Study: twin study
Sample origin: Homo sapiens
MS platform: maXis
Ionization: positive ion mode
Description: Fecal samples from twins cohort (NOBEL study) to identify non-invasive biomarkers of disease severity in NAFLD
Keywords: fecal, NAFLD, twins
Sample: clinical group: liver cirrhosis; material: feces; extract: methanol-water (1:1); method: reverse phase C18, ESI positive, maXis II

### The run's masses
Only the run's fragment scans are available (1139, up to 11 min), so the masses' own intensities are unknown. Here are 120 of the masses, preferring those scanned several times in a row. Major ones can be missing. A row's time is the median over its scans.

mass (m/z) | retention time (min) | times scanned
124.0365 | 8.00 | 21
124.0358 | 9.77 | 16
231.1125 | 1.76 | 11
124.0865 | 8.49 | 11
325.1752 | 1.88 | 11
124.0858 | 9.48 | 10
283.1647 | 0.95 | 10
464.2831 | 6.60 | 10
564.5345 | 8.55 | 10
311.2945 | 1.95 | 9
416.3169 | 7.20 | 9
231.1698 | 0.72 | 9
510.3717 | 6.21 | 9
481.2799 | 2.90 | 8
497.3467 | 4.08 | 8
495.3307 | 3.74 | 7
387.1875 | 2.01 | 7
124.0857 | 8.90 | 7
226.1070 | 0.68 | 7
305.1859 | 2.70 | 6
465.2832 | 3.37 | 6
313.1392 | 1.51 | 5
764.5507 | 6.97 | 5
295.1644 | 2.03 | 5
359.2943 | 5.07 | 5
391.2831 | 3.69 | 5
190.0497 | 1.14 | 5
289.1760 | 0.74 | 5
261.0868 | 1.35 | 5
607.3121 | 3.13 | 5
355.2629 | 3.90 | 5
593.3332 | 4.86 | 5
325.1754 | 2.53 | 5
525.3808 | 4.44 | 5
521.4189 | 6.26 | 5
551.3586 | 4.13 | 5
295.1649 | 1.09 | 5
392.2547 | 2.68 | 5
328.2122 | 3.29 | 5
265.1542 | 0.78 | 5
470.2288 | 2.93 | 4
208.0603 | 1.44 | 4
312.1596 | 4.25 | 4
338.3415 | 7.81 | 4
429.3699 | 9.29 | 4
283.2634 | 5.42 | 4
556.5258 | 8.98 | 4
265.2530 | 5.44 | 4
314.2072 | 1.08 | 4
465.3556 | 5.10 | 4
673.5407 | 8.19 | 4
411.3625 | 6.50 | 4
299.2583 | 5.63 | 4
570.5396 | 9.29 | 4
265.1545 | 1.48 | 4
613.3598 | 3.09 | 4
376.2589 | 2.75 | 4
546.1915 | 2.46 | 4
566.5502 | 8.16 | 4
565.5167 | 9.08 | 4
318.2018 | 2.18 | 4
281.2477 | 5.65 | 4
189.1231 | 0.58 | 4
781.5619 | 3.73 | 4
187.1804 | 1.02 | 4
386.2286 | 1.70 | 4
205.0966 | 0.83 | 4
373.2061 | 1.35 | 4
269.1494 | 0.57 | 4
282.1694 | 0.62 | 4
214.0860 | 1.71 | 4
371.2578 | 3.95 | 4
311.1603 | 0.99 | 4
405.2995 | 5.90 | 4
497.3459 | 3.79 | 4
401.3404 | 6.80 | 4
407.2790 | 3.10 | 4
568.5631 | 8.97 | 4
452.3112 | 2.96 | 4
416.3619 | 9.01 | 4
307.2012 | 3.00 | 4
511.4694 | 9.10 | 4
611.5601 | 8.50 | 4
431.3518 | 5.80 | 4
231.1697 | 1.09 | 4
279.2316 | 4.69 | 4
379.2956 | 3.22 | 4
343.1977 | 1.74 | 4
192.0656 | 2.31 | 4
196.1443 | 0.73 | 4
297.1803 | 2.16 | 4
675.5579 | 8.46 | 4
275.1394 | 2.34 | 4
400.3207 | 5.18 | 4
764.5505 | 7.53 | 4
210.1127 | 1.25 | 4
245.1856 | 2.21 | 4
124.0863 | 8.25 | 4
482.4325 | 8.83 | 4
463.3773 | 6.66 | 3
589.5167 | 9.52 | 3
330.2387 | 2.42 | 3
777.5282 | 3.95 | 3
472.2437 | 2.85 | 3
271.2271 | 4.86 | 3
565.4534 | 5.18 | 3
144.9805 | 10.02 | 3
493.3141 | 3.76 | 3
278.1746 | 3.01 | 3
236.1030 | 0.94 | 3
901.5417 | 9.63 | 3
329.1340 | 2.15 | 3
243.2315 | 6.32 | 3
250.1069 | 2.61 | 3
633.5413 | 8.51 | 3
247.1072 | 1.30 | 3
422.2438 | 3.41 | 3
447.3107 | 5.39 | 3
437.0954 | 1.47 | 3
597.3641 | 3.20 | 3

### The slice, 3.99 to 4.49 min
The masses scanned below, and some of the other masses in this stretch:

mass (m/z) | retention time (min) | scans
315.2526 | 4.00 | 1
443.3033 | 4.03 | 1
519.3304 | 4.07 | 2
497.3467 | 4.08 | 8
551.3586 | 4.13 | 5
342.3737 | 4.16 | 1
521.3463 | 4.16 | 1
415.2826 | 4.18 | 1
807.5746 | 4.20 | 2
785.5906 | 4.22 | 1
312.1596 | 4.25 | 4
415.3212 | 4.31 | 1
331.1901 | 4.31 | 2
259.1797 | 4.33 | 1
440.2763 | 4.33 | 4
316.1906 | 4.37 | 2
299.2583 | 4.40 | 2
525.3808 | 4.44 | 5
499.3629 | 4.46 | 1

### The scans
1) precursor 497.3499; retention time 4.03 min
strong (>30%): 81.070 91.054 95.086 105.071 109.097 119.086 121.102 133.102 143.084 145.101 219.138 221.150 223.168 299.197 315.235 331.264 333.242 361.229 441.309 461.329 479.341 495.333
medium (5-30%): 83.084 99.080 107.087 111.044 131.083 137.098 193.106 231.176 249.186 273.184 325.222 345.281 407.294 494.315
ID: Precursor loses 2 H2O to 461.329. Fragments with one fitting formula: 145.101 C11H13+, 111.044 C6H7O2+, 99.080 C6H11O+, 95.086 C7H11+, 91.054 C7H7+. No confident formula. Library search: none.

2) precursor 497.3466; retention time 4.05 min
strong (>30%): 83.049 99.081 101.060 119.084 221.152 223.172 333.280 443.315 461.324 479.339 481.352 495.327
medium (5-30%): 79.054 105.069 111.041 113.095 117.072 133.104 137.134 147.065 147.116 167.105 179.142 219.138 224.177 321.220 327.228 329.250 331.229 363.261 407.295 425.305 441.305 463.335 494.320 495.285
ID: Tentative composition C28H49O7+.
Annotated peaks: 79.054 = C6H7+; 83.049 = C5H7O+; 99.081 = C6H11O+; 101.060 = C5H9O2+; 105.069 = C8H9+; 113.095 = C7H13O+; 119.084 = C9H11+; 147.065 = C6H11O4+; 147.116 = C11H15+; 179.142 = C12H19O+; 221.152 = C14H21O2+; 407.295 = C28H39O2+; 425.305 = C28H41O3+; 443.315 = C28H43O4+ loss of 3 H2O; 461.324 = C28H45O5+ loss of 2 H2O

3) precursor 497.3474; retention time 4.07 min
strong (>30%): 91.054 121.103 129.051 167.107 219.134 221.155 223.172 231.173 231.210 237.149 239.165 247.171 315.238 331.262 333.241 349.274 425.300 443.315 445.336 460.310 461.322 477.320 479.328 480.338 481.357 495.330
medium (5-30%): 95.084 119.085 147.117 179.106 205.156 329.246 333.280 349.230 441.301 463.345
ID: Tentative composition C28H49O7+. This scan alone may not settle the call.

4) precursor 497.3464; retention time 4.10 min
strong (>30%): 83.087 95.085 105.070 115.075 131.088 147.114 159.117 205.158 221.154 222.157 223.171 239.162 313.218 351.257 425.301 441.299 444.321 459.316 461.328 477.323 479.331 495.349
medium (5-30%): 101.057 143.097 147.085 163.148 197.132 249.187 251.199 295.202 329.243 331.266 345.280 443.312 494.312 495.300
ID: Tentative composition C28H49O7+.

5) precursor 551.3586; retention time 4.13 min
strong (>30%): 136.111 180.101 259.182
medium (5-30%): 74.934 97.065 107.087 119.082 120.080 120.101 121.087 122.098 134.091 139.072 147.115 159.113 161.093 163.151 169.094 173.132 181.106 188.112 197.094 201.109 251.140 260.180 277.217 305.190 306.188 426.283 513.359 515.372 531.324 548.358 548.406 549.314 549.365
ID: Fragments with one fitting formula: 173.132 C13H17+, 159.113 C7H15N2O2+, 136.111 C9H14N+, 120.101 C5H14NO2+, 97.065 C6H9O+. No confident formula. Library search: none.

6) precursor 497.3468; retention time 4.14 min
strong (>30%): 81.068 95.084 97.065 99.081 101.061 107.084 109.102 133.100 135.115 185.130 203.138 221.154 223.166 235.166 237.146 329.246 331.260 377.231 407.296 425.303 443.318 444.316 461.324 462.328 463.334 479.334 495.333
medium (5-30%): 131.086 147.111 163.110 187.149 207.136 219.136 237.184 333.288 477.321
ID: Tentative composition C28H49O7+.

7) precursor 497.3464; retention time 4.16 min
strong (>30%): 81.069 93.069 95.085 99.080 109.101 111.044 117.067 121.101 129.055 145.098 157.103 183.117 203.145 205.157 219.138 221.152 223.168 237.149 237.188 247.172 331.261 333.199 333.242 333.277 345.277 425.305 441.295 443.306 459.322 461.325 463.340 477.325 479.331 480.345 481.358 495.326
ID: The ion is C28H49O7+.

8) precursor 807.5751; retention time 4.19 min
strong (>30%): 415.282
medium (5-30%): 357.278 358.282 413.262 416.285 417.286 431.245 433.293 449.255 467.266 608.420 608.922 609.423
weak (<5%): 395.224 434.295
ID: The ion is C48H80NaO8+. This scan alone may not settle the call.
Annotated peaks: 357.278 = C24H37O2+

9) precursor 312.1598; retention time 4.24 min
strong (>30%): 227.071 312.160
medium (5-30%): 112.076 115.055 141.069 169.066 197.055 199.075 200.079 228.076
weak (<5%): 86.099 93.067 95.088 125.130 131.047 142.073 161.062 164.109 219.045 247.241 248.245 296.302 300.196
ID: The ion is C19H22NO3+. This scan alone may not settle the call.

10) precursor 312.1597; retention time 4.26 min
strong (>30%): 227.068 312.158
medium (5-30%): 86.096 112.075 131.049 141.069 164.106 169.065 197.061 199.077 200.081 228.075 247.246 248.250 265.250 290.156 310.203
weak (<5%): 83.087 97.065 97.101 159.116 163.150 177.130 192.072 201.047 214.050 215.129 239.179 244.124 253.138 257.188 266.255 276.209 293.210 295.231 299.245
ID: Tentative composition C19H22NO3+.

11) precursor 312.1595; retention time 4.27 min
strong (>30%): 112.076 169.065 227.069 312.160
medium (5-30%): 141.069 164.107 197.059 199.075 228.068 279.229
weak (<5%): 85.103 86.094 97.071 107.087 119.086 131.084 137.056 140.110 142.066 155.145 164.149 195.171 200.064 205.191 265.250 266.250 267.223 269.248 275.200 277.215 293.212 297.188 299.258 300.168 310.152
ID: [M+H]+ of C19H21NO3; best candidate, uncertain: Piperettine, O=C(C=CC=CC=Cc1ccc2c(c1)OCO2)N1CCCCC1. Class: Benzodioxoles.
Candidates for C19H21NO3 [M+H]+, with the chance of each: Piperettine, O=C(C=CC=CC=Cc1ccc2c(c1)OCO2)N1CCCCC1, p=0.67; none of these, p=0.33
Annotated peaks: 112.076 = C6H10NO+; 119.086 = C9H11+; 141.069 = C11H9+; 164.107 = C10H14NO+; 169.065 = C12H9O+; 197.059 = C13H9O2+; 199.075 = C13H11O2+; 227.069 = C14H11O3+ loss of C5H11N; 312.160 = precursor

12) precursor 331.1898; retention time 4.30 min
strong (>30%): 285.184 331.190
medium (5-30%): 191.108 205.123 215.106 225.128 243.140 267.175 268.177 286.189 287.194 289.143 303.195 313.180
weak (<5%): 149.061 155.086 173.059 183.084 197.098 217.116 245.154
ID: carnosol, C20H26O4, [M+H]+, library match (level 2). SMILES CC(C)c1cc2c(c(O)c1O)C13CCCC(C)(C)C1CC2OC3=O.
Annotated peaks: 173.059 = C11H9O2+; 215.106 = C14H15O2+; 285.184 = C19H25O2+ loss of CH2O2; 289.143 = C17H21O4+ loss of C3H6; 303.195 = C19H27O3+ loss of CO; 313.180 = C20H25O3+ loss of H2O; 331.190 = precursor

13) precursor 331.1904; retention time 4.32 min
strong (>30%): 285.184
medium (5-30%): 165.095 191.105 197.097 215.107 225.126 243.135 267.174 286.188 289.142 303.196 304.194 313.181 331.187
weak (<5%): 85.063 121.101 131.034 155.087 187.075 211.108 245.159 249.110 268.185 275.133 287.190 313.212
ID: The ion is C20H27O4+. This scan alone may not settle the call.
Candidates for C20H26O4 [M+H]+, with the chance of each: Carnosol, CC(C)c1cc2c(c(O)c1O)C13CCCC(C)(C)C1CC2OC3=O, p=0.24; CC(C)c1cc(O)c2c(c1O)C1CC3C(C)(C)CCCC23C(=O)O1, p=0.05; none of these, p=0.71
Annotated peaks: 121.101 = C9H13+; 187.075 = C12H11O2+; 267.174 = C19H23O+ loss of CH2O2 + H2O; 285.184 = C19H25O2+ loss of CH2O2; 289.142 = C17H21O4+ loss of C3H6; 331.187 = precursor

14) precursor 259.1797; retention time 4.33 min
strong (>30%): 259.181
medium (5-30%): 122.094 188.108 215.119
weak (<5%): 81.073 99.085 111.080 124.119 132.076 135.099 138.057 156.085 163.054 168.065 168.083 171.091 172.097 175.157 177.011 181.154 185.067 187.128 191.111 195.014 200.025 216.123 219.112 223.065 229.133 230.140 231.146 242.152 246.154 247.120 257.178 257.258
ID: Fragments with one fitting formula: 171.091 C11H11N2+, 111.080 C7H11O+. No confident formula. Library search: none.

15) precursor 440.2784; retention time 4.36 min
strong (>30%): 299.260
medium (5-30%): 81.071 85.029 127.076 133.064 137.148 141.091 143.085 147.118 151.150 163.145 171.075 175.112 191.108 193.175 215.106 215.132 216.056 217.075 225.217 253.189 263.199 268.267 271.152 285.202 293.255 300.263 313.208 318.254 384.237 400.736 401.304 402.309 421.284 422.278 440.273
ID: Tentative composition C27H38NO4+.
Annotated peaks: 133.064 = C9H9O+; 141.091 = C8H13O2+; 143.085 = C11H11+; 175.112 = C12H15O+; 215.106 = C14H15O2+; 263.199 = C17H27O2+; 299.260 = C21H33N+•; 440.273 = precursor

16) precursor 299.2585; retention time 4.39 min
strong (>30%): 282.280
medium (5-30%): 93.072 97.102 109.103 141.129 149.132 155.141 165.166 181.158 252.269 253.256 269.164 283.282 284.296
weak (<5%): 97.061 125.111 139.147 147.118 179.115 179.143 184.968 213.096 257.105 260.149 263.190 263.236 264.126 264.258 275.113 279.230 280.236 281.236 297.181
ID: The ion is C18H35O3+. This scan alone may not settle the call. Some main peaks are unassigned, so the spectrum may be mixed.

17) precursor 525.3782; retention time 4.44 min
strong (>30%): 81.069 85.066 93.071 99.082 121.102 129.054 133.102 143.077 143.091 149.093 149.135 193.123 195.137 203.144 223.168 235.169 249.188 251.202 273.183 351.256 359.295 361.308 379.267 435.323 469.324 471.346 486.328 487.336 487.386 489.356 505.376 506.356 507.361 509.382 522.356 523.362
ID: Tentative composition C30H53O7+.

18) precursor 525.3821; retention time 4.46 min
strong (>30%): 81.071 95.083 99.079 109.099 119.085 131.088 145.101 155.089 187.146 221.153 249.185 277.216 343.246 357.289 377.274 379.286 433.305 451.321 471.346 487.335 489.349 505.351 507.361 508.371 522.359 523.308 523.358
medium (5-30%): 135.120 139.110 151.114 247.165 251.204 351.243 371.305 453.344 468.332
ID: Fragments with one fitting formula: 145.101 C11H13+, 119.085 C9H11+. No confident formula. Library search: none.

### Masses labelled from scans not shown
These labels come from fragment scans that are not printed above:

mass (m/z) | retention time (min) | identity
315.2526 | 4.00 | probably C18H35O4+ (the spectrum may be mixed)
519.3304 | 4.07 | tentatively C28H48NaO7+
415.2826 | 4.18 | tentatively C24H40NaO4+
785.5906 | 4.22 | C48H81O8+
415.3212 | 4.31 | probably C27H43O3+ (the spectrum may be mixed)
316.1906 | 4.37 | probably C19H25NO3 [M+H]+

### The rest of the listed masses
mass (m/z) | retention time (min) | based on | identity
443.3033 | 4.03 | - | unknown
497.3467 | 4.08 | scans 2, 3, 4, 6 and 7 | tentatively C28H49O7+
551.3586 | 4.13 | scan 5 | unknown
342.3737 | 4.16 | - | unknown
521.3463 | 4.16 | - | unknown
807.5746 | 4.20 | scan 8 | probably C48H80NaO8+
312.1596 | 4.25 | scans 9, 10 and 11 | tentatively Piperettine, C19H21NO3 [M+H]+
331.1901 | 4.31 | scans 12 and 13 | putatively carnosol, C20H26O4 [M+H]+
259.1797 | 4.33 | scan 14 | unknown
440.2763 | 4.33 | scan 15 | tentatively C27H38NO4+
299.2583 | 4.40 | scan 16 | probably C18H35O3+ (the spectrum may be mixed)
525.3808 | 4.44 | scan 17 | tentatively C30H53O7+
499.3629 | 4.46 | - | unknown